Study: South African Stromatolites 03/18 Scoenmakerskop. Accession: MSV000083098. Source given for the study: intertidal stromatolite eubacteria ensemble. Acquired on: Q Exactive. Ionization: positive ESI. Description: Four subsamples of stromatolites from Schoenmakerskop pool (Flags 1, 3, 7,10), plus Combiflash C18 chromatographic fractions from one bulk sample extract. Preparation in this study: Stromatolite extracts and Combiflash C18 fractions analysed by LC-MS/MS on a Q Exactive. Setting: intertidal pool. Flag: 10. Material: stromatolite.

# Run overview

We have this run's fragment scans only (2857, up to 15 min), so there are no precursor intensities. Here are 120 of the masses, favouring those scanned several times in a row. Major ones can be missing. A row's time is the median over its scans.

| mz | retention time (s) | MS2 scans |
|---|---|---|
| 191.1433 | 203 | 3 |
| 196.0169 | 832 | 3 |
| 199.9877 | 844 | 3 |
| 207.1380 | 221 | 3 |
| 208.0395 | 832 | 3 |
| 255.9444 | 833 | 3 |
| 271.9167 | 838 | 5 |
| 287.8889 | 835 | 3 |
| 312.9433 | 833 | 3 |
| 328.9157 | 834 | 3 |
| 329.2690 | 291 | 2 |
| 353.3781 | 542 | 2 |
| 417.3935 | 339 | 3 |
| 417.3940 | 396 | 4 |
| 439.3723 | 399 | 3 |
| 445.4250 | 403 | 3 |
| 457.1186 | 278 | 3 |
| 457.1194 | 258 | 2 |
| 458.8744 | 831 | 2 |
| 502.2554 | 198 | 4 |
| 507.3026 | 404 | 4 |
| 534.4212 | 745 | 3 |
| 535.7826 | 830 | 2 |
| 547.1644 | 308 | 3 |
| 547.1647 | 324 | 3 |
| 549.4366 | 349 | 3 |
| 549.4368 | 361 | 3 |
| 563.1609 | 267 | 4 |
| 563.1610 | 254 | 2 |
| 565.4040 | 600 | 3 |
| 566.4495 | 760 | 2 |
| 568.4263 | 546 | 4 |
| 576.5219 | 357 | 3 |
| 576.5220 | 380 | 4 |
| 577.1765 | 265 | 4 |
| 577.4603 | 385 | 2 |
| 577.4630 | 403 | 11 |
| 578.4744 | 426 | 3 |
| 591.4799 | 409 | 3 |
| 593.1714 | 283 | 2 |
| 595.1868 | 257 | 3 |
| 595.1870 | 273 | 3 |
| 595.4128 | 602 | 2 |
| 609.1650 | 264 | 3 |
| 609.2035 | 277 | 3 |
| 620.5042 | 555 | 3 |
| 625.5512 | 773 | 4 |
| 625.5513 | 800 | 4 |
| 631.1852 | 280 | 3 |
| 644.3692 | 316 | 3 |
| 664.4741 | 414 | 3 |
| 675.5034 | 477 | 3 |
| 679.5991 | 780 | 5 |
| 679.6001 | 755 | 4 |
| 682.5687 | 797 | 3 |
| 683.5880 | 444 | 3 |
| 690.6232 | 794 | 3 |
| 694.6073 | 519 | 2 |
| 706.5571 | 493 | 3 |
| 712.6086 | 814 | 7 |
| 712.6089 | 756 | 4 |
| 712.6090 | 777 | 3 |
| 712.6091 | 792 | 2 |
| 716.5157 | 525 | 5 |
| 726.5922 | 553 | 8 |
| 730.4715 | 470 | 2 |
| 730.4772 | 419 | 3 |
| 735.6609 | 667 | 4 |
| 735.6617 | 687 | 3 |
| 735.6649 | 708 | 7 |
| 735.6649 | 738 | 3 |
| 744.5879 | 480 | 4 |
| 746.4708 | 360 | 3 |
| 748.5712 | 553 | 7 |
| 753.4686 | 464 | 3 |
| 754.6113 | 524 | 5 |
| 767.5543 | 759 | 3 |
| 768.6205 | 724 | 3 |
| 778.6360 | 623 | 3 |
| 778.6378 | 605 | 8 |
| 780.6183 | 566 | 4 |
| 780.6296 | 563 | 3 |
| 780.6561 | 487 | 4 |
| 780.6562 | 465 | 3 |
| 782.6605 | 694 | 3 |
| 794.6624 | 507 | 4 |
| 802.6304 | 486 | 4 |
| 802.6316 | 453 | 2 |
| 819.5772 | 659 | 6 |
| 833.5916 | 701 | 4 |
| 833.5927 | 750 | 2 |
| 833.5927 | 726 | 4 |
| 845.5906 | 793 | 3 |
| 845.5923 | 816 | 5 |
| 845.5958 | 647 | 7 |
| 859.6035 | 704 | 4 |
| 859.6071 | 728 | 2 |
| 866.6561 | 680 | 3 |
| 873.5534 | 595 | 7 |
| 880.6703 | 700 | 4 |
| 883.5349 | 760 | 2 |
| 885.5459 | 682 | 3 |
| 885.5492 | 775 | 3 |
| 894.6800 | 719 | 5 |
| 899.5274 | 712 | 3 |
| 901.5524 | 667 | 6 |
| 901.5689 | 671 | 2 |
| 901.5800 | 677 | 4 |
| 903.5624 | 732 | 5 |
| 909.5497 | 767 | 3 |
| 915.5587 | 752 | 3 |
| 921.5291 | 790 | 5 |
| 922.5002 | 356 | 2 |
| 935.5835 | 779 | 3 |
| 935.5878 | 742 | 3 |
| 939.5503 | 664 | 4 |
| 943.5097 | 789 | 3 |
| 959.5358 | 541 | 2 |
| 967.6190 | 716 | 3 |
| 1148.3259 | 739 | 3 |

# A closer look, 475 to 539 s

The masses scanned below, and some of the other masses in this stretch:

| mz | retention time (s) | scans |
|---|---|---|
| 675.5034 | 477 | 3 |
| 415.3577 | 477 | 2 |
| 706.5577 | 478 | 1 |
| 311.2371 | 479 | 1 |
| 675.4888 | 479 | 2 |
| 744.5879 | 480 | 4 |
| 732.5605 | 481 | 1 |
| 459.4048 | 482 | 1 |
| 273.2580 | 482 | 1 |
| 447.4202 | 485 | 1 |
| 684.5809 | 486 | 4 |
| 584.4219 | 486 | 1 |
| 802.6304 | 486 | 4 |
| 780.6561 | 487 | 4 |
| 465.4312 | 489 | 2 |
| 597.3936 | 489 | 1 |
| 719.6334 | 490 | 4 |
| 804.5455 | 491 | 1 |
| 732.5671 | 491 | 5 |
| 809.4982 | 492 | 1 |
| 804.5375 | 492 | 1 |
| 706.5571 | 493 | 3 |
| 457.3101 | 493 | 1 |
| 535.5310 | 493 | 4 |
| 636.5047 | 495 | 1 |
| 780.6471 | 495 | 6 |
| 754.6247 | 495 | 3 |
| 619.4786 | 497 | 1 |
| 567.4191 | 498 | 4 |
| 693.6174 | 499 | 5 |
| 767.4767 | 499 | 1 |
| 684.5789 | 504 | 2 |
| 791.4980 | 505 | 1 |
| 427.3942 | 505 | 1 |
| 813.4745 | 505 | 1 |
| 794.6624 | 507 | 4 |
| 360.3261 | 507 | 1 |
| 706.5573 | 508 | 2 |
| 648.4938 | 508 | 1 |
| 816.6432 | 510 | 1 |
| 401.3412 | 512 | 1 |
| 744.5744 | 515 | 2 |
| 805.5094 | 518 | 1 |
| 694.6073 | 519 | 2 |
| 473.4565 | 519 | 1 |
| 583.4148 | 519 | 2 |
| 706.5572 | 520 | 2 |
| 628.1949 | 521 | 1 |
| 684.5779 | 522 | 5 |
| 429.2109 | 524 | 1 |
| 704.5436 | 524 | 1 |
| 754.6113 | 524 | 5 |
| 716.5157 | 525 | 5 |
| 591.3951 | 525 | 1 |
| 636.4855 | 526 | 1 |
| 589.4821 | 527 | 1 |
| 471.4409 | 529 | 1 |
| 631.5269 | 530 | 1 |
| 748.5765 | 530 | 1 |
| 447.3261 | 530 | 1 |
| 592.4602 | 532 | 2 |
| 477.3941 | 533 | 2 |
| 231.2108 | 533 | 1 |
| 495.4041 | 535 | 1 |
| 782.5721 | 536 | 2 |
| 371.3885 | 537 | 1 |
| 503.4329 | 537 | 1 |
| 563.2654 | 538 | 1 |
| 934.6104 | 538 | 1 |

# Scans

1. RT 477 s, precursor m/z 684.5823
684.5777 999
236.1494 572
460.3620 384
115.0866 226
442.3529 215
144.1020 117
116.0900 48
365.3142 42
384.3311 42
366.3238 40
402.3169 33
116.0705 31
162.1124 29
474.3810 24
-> C40H78NO7+; most likely C40H77NO7 as [M+H]+. No structure assigned. (p = 0.95). Class: Glycerolipids.
Fragment ions: m/z 116.0705 C5H10NO2+; m/z 144.1020 C7H14NO2+; m/z 162.1124 C7H16NO3+; m/z 236.1494 C10H22NO5+; m/z 442.3529 C25H48NO5+; m/z 460.3620 C25H50NO6+; m/z 474.3810 C26H52NO6+; m/z 684.5777 precursor

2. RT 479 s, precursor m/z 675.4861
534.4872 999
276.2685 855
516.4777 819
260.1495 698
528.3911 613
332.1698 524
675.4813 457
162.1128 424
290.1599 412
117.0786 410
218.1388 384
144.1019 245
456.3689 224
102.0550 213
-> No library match. No confident formula. Small ions: 162.1128 C7H16NO3+, 102.0550 C4H8NO2+.

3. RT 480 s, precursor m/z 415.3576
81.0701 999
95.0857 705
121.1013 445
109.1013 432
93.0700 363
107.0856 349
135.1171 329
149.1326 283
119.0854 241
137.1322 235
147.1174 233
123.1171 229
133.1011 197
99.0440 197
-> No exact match. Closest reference: Protopanaxadiol, CC(C)=CCCC(C)(O)C1CCC2(C)C1C(O)CC1C3(C)CCC(O)C(C)(C)C3CCC12C ([M+H-H2O]+ 443.3884), shifted by -28.0313 (-C2H4). Ion formula C28H47O2+. The scaffold is a hypothesis.
Fragment ions: m/z 81.0701 C6H9+; m/z 93.0700 C7H9+; m/z 95.0857 C7H11+; m/z 107.0856 C8H11+; m/z 109.1013 C8H13+; m/z 119.0854 C9H11+; m/z 121.1013 C9H13+; m/z 123.1171 C9H15+; m/z 133.1011 C10H13+; m/z 135.1171 C10H15+; m/z 137.1322 C10H17+; m/z 147.1174 C11H15+; m/z 149.1326 C11H17+

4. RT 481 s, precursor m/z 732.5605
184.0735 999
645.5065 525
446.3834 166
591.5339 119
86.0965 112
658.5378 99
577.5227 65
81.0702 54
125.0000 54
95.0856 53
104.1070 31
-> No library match. No confident formula. Small ions: 95.0856 C7H11+, 86.0965 C5H12N+, 81.0702 C6H9+.

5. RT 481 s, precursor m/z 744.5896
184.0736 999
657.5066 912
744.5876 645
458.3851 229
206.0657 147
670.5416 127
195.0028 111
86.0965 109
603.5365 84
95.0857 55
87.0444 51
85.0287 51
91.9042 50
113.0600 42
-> [M+H]+ of PC O-34:2, C42H82NO7P (rule-based lipid annotation). Sum composition; the individual chains are not resolved.
Fragment ions: m/z 85.0287 C4H5O2+; m/z 86.0965 C5H12N+; m/z 87.0444 C4H7O2+; m/z 95.0857 C7H11+; m/z 113.0600 C6H9O2+; m/z 184.0736 C5H15NO4P+; m/z 603.5365 C39H71O4+; m/z 744.5876 precursor

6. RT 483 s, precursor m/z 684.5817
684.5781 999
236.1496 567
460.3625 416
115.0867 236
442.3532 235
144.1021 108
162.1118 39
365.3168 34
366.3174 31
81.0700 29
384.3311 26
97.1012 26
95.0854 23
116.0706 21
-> Fragments are those of a DGTS or DGTA betaine lipid. Mass fits DGTS 30:0, C40H77NO7, as [M+H]+. Only the total of carbons and double bonds is known.
Fragment ions: m/z 81.0700 C6H9+; m/z 97.1012 C7H13+; m/z 144.1021 C7H14NO2+; m/z 162.1118 C7H16NO3+; m/z 236.1496 C10H22NO5+; m/z 366.3174 C26H40N+; m/z 442.3532 C25H48NO5+; m/z 460.3625 C25H50NO6+; m/z 684.5781 precursor

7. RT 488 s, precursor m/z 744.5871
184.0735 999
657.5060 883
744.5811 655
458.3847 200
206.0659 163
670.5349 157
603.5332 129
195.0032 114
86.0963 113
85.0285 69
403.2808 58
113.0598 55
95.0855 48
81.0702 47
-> [M+H]+ of PC O-34:2, C42H82NO7P (rule-based lipid annotation).
Fragment ions: m/z 81.0702 C6H9+; m/z 85.0285 C4H5O2+; m/z 86.0963 C5H12N+; m/z 95.0855 C7H11+; m/z 113.0598 C6H9O2+; m/z 184.0735 C5H15NO4P+; m/z 603.5332 C39H71O4+

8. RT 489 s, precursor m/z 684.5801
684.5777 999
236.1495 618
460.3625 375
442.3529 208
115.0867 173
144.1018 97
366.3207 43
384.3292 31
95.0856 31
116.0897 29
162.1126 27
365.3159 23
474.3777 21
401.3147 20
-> Fragments are those of a DGTS or DGTA betaine lipid. Mass fits DGTS 30:0, C40H77NO7, as [M+H]+.
Fragment ions: m/z 95.0856 C7H11+; m/z 144.1018 C7H14NO2+; m/z 162.1126 C7H16NO3+; m/z 236.1495 C10H22NO5+; m/z 442.3529 C25H48NO5+; m/z 460.3625 C25H50NO6+; m/z 684.5777 precursor

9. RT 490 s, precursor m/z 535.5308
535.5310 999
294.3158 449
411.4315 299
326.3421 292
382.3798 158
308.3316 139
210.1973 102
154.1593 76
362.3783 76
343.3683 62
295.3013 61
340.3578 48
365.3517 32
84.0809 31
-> Ion formula probably C33H67N4O+. (p = 0.56).
Fragment ions: m/z 84.0809 C5H10N+; m/z 154.1593 C10H20N+; m/z 210.1973 C12H24N3+; m/z 294.3158 C20H40N+; m/z 295.3013 C20H39O+; m/z 308.3316 C21H42N+; m/z 326.3421 C21H44NO+; m/z 340.3578 C22H46NO+; m/z 343.3683 C21H47N2O+; m/z 362.3783 C25H48N+; m/z 365.3517 C23H45N2O+; m/z 382.3798 C23H48N3O+; m/z 411.4315 C26H55N2O+; m/z 535.5310 precursor

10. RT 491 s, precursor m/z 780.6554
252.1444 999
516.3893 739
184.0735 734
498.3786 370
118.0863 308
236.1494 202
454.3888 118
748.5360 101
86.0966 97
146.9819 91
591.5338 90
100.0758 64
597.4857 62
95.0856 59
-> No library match. No confident formula. Small ions: 118.0863 C5H12NO2+, 100.0758 C5H10NO+, 95.0856 C7H11+, 86.0966 C5H12N+.

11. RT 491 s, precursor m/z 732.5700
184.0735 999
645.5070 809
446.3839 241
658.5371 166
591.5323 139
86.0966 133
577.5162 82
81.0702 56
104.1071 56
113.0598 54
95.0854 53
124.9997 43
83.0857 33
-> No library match. No confident formula. Small ions: 113.0598 C6H9O2+, 104.1071 C5H14NO+, 95.0854 C7H11+, 86.0966 C5H12N+, 81.0702 C6H9+.

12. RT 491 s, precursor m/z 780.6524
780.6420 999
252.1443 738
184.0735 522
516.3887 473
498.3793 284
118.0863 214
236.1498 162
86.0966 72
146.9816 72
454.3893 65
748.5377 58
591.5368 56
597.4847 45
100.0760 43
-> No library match. No confident formula. Small ions: 118.0863 C5H12NO2+, 100.0760 C5H10NO+, 86.0966 C5H12N+.

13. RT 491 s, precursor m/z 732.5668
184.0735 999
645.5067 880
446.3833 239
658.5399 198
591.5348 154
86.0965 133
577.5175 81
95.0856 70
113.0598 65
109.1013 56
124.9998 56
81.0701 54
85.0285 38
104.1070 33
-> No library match. No confident formula. Small ions: 113.0598 C6H9O2+, 109.1013 C8H13+, 95.0856 C7H11+, 86.0965 C5H12N+, 81.0701 C6H9+.

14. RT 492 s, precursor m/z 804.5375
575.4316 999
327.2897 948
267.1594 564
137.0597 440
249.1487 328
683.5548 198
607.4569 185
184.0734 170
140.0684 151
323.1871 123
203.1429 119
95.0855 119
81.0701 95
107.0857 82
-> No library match. No confident formula. Small ions: 107.0857 C8H11+, 95.0855 C7H11+, 81.0701 C6H9+.

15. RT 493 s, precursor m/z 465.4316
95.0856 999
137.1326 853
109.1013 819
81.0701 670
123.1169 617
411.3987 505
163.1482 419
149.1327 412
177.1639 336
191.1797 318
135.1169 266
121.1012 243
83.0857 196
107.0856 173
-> C30H57O3+; most likely C30H56O3 as [M+H]+. No structure assigned. (p = 0.87).
Fragment ions: m/z 81.0701 C6H9+; m/z 83.0857 C6H11+; m/z 95.0856 C7H11+; m/z 107.0856 C8H11+; m/z 109.1013 C8H13+; m/z 121.1012 C9H13+; m/z 123.1169 C9H15+; m/z 135.1169 C10H15+; m/z 137.1326 C10H17+; m/z 149.1327 C11H17+; m/z 163.1482 C12H19+; m/z 177.1639 C13H21+; m/z 191.1797 C14H23+; m/z 411.3987 C30H51+ (loss of 3 H2O)

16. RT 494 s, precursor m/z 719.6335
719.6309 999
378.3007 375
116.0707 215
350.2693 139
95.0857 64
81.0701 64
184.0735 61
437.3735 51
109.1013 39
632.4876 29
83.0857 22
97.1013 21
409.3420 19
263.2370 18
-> Ion formula probably C44H83N2O5+. (p = 0.52).
Fragment ions: m/z 81.0701 C6H9+; m/z 83.0857 C6H11+; m/z 95.0857 C7H11+; m/z 97.1013 C7H13+; m/z 109.1013 C8H13+; m/z 116.0707 C5H10NO2+; m/z 263.2370 C18H31O+; m/z 350.2693 C21H36NO3+; m/z 378.3007 C23H40NO3+; m/z 409.3420 C24H45N2O3+; m/z 437.3735 C26H49N2O3+; m/z 719.6309 precursor

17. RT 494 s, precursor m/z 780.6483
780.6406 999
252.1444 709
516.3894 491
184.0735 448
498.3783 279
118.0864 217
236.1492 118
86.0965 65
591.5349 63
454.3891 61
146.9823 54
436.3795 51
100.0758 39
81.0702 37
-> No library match. No confident formula. Small ions: 118.0864 C5H12NO2+, 100.0758 C5H10NO+, 86.0965 C5H12N+, 81.0702 C6H9+.

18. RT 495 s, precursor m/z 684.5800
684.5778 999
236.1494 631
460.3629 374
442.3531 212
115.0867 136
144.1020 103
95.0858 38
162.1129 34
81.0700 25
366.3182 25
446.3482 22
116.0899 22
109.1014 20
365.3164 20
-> DGTS 30:0, C40H77NO7, [M+H]+; DGTS or DGTA betaine lipid by its class-specific fragments. Sum composition; the individual chains are not resolved.
Fragment ions: m/z 95.0858 C7H11+; m/z 144.1020 C7H14NO2+; m/z 162.1129 C7H16NO3+; m/z 236.1494 C10H22NO5+; m/z 442.3531 C25H48NO5+; m/z 460.3629 C25H50NO6+; m/z 684.5778 precursor

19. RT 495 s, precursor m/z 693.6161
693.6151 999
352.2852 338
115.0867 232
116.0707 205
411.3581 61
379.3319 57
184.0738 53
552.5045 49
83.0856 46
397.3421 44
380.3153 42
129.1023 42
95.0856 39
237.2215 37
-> C42H81N2O5+; most likely C42H80N2O5 as [M+H]+. No structure assigned. (p = 0.82). Class: Carboxylic acids and derivatives.
Fragment ions: m/z 83.0856 C6H11+; m/z 95.0856 C7H11+; m/z 115.0867 C5H11N2O+; m/z 116.0707 C5H10NO2+; m/z 129.1023 C6H13N2O+; m/z 237.2215 C16H29O+; m/z 352.2852 C21H38NO3+; m/z 379.3319 C23H43N2O2+; m/z 380.3153 C23H42NO3+; m/z 397.3421 C23H45N2O3+; m/z 411.3581 C24H47N2O3+; m/z 693.6151 precursor
Structure candidates for C42H80N2O5 [M+H]+, most likely first: 6% CCCCCCCCC=CCCCCCCCC(=O)OC(CCCCCCCCCC)CCCCCCCC(=O)NC(CCCN)C(=O)O; 6% CCCCCCCCCCCCCCCC(CC(=O)NC(CCCN)C(=O)O)OC(=O)CCCCCCCCCC1CC1CCCCCC; 4% CCCCCCCCCC=CCCCCCCCC(=O)OC(CCCCCCCCC)CCCCCCCC(=O)NC(CCCN)C(=O)O; 84% none of these

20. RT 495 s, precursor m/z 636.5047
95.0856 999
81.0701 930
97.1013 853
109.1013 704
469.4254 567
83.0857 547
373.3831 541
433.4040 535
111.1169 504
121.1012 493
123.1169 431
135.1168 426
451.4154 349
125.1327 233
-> Ion formula probably C34H70NO9+. Another ion of the same compound would help confirm this. (p = 0.86).
Fragment ions: m/z 81.0701 C6H9+; m/z 83.0857 C6H11+; m/z 95.0856 C7H11+; m/z 97.1013 C7H13+; m/z 109.1013 C8H13+; m/z 111.1169 C8H15+; m/z 121.1012 C9H13+; m/z 123.1169 C9H15+; m/z 125.1327 C9H17+; m/z 135.1168 C10H15+; m/z 469.4254 C29H57O4+

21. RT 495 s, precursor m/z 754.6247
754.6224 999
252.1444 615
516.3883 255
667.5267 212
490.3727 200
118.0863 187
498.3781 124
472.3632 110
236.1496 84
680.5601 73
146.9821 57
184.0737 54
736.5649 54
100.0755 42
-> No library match. No confident formula. Small ions: 118.0863 C5H12NO2+.

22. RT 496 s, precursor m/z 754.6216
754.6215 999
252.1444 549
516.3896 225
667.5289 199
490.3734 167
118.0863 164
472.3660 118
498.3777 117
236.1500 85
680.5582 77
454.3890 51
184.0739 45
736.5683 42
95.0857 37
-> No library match. Ranked ion formulas (unconfirmed): C44H84NO8+ 0.68. If right, neutral C44H83NO8, [M+H]+. Assuming C44H84NO8+: fragment formulas: 516.3896 C28H54NO7+, 498.3777 C28H52NO6+, 490.3734 C26H52NO7+, 472.3660 C26H50NO6+, 454.3890 C27H52NO4+, 252.1444 C10H22NO6+, 236.1500 C10H22NO5+, 118.0863 C5H12NO2+, 95.0857 C7H11+.

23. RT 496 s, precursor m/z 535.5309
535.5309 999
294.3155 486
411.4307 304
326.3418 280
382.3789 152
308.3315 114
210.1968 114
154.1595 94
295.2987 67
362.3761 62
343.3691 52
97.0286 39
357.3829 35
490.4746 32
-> Ion formula probably C33H67N4O+. (p = 0.56).
Fragment ions: m/z 154.1595 C10H20N+; m/z 210.1968 C12H24N3+; m/z 294.3155 C20H40N+; m/z 308.3315 C21H42N+; m/z 326.3418 C21H44NO+; m/z 343.3691 C21H47N2O+; m/z 357.3829 C22H49N2O+; m/z 382.3789 C23H48N3O+; m/z 411.4307 C26H55N2O+; m/z 490.4746 C31H60N3O+ (loss of C2H7N); m/z 535.5309 precursor

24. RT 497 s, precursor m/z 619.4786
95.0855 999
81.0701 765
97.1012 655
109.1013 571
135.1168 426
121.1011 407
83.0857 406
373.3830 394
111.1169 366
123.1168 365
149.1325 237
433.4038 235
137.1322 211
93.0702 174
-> C34H67O9+; most likely C34H66O9 as [M+H]+. No structure assigned. (p = 0.89).
Fragment ions: m/z 81.0701 C6H9+; m/z 83.0857 C6H11+; m/z 93.0702 C7H9+; m/z 95.0855 C7H11+; m/z 97.1012 C7H13+; m/z 109.1013 C8H13+; m/z 111.1169 C8H15+; m/z 121.1011 C9H13+; m/z 123.1168 C9H15+; m/z 135.1168 C10H15+; m/z 137.1322 C10H17+; m/z 149.1325 C11H17+

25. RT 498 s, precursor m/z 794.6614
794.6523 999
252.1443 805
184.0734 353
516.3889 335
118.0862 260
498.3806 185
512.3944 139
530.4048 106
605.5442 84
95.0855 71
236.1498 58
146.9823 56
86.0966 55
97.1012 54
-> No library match. No confident formula. Small ions: 118.0862 C5H12NO2+, 97.1012 C7H13+, 95.0855 C7H11+, 86.0966 C5H12N+.

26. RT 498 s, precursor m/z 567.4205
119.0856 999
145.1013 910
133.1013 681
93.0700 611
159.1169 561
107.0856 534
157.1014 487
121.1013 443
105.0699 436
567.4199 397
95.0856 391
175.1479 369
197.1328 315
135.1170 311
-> Ion formula C40H55O2+; adduct and structure open. (p = 1.00). Class: Prenol lipids.
Fragment ions: m/z 93.0700 C7H9+; m/z 95.0856 C7H11+; m/z 105.0699 C8H9+; m/z 107.0856 C8H11+; m/z 119.0856 C9H11+; m/z 121.1013 C9H13+; m/z 133.1013 C10H13+; m/z 135.1170 C10H15+; m/z 145.1013 C11H13+; m/z 157.1014 C12H13+; m/z 159.1169 C12H15+; m/z 175.1479 C13H19+; m/z 197.1328 C15H17+; m/z 567.4199 precursor

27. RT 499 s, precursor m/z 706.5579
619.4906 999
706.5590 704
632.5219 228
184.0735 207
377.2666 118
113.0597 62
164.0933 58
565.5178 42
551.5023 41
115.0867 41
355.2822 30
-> Ion formula probably C40H77NNaO7+.
Fragment ions: m/z 113.0597 C6H9O2+; m/z 377.2666 C21H38NaO4+; m/z 619.4906 C36H68NaO6+ (loss of C4H9NO); m/z 632.5219 C37H71NNaO5+ (loss of C3H6O2); m/z 706.5590 precursor

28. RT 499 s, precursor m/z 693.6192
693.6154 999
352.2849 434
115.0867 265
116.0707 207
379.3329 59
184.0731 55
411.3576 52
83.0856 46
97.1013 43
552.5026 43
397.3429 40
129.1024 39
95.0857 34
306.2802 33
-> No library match. No confident formula. Small ions: 129.1024 C6H13N2O+, 116.0707 C5H10NO2+, 115.0867 C5H11N2O+, 97.1013 C7H13+, 95.0857 C7H11+, 83.0856 C6H11+.

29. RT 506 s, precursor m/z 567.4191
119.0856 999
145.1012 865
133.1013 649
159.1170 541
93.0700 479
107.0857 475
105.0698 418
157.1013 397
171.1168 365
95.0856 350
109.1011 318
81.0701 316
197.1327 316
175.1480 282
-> Ion formula C40H55O2+; adduct and structure open. (p = 1.00). Class: Prenol lipids.
Fragment ions: m/z 81.0701 C6H9+; m/z 93.0700 C7H9+; m/z 95.0856 C7H11+; m/z 105.0698 C8H9+; m/z 107.0857 C8H11+; m/z 109.1011 C8H13+; m/z 119.0856 C9H11+; m/z 133.1013 C10H13+; m/z 145.1012 C11H13+; m/z 157.1013 C12H13+; m/z 159.1170 C12H15+; m/z 171.1168 C13H15+; m/z 175.1480 C13H19+; m/z 197.1327 C15H17+

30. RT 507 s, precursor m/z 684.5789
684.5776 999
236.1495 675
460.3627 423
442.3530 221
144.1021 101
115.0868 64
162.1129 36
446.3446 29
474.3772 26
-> DGTS 30:0, C40H77NO7, [M+H]+; DGTS or DGTA betaine lipid by its class-specific fragments.
Fragment ions: m/z 144.1021 C7H14NO2+; m/z 162.1129 C7H16NO3+; m/z 236.1495 C10H22NO5+; m/z 442.3530 C25H48NO5+; m/z 460.3627 C25H50NO6+; m/z 684.5776 precursor

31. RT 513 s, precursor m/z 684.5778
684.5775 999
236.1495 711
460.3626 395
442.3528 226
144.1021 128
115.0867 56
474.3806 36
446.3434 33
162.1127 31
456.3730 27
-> Level 3: DGTS 30:0 | C40H77NO7 | [M+H]+. Only the total of carbons and double bonds is known.
Fragment ions: m/z 144.1021 C7H14NO2+; m/z 162.1127 C7H16NO3+; m/z 236.1495 C10H22NO5+; m/z 442.3528 C25H48NO5+; m/z 460.3626 C25H50NO6+; m/z 474.3806 C26H52NO6+; m/z 684.5775 precursor

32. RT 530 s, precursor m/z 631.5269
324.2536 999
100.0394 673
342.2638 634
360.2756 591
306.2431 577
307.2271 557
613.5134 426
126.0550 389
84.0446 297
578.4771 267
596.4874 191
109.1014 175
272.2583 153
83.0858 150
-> Ion formula probably C35H71N2O7+. (p = 0.63).
Fragment ions: m/z 83.0858 C6H11+; m/z 84.0446 C4H6NO+; m/z 100.0394 C4H6NO2+; m/z 109.1014 C8H13+; m/z 126.0550 C6H8NO2+; m/z 272.2583 C16H34NO2+; m/z 306.2431 C19H32NO2+; m/z 307.2271 C19H31O3+; m/z 324.2536 C19H34NO3+; m/z 342.2638 C19H36NO4+; m/z 360.2756 C19H38NO5+; m/z 578.4771 C35H64NO5+ (loss of 2 H2O + NH3); m/z 596.4874 C35H66NO6+ (loss of H2O + NH3); m/z 613.5134 C35H69N2O6+ (loss of H2O)

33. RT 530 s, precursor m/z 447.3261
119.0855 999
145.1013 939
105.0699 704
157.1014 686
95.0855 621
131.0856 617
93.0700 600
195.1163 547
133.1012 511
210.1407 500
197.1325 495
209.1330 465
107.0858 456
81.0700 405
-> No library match. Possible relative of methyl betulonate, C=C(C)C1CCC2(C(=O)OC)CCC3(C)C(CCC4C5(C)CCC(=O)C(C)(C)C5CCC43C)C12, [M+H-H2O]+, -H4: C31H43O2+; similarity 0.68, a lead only. Ranked ion formulas (unconfirmed): C31H43O2+ 0.85. Assuming C31H43O2+: fragments: 209.1330 C16H17+, 197.1325 C15H17+, 195.1163 C15H15+, 157.1014 C12H13+, 145.1013 C11H13+, 133.1012 C10H13+, 131.0856 C10H11+, 119.0855 C9H11+, 107.0858 C8H11+, 105.0699 C8H9+, 95.0855 C7H11+, 93.0700 C7H9+, 81.0700 C6H9+.

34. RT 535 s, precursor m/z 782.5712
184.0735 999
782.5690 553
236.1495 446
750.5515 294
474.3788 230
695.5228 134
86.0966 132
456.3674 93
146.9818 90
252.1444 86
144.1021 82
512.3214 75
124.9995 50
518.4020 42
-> Ion formula probably C42H82NNaO8P+. (p = 0.89). Class: Glycerophospholipids. This scan alone may not settle the call.
Fragment ions: m/z 86.0966 C5H12N+; m/z 144.1021 C7H14NO2+; m/z 146.9818 C2H5NaO4P+; m/z 236.1495 C10H22NO5+; m/z 782.5690 precursor

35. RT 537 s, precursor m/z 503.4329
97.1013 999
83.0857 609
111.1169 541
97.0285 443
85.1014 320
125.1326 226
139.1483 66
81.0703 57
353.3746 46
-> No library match. Ranked ion formulas (unconfirmed): C29H59O6+ 0.33. Small ions: 139.1483 C10H19+, 125.1326 C9H17+, 111.1169 C8H15+, 97.1013 C7H13+, 97.0285 C5H5O2+, 85.1014 C6H13+, 83.0857 C6H11+, 81.0703 C6H9+.

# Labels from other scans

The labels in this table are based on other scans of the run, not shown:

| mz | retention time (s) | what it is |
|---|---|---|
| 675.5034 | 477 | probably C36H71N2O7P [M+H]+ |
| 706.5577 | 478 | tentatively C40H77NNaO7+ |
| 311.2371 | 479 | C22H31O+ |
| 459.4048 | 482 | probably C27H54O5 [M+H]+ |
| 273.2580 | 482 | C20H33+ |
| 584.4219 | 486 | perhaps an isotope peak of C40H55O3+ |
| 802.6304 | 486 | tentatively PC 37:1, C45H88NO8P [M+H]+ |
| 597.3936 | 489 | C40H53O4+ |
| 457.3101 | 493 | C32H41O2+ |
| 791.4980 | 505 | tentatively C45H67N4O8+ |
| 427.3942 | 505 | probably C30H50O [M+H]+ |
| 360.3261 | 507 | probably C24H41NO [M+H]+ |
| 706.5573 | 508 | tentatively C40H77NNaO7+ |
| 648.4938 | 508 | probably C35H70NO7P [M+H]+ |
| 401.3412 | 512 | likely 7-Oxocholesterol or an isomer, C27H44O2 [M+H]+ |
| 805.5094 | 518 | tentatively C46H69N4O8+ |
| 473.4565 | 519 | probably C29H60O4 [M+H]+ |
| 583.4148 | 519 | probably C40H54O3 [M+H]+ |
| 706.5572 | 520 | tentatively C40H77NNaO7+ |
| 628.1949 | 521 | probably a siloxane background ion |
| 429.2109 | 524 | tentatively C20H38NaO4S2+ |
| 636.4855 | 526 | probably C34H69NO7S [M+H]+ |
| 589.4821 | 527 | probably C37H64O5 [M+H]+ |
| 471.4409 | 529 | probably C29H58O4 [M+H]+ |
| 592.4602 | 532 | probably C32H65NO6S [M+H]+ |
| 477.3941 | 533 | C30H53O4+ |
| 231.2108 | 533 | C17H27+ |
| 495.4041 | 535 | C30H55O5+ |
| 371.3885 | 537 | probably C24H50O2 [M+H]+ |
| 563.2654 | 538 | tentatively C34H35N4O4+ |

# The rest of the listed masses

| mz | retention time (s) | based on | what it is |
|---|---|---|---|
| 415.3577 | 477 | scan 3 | C28H47O2+ |
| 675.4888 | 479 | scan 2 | no label |
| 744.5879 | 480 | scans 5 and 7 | PC O-34:2, C42H82NO7P [M+H]+ |
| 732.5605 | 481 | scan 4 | no label |
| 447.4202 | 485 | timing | probably [M+H-H2O]+ of the molecule that gives 465.4312 (C30H56O3) |
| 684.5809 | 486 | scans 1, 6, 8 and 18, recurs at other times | DGTS 30:0, C40H77NO7 [M+H]+ (perhaps background, or a peak's tail) |
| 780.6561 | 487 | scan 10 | no label |
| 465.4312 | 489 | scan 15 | probably C30H56O3 [M+H]+ |
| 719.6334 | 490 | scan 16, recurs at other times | tentatively C44H83N2O5+ (perhaps background, or a peak's tail) |
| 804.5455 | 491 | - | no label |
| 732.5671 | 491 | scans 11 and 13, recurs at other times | no label (perhaps background, or a peak's tail) |
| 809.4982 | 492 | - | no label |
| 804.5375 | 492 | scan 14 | no label |
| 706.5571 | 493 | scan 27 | tentatively C40H77NNaO7+ |
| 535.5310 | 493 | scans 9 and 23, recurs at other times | tentatively C33H67N4O+ (perhaps background, or a peak's tail) |
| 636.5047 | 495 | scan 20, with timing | probably [M+NH4]+ of the molecule that gives 619.4786 (C34H66O9) |
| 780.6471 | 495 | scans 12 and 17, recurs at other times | no label (perhaps background, or a peak's tail) |
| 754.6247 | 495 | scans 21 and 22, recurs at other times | no label (perhaps background, or a peak's tail) |
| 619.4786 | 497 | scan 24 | probably C34H66O9 [M+H]+ |
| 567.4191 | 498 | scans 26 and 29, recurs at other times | C40H55O2+ (perhaps background, or a peak's tail) |
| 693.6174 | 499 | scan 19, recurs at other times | probably C42H80N2O5 [M+H]+ (perhaps background, or a peak's tail) |
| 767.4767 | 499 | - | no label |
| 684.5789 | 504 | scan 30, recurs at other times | DGTS 30:0, C40H77NO7 [M+H]+ (perhaps background, or a peak's tail) |
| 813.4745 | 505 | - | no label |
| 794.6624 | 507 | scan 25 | no label |
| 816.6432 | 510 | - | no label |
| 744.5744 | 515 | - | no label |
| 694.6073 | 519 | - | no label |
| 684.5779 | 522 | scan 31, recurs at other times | DGTS 30:0, C40H77NO7 [M+H]+ (perhaps background, or a peak's tail) |
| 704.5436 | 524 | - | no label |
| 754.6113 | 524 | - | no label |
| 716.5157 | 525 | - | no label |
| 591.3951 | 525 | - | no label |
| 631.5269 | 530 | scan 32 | tentatively C35H71N2O7+ |
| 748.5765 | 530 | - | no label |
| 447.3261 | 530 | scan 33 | no label |
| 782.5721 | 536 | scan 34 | tentatively C42H82NNaO8P+ |
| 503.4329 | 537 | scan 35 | no label |
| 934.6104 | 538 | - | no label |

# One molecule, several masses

- At 489 s, 2 masses probably come from one molecule, C30H56O3: 465.4312 [M+H]+ and 447.4202 [M+H-H2O]+.
- At 497 s, 2 masses probably come from one molecule, C34H66O9: 619.4786 [M+H]+ and 636.5047 [M+NH4]+.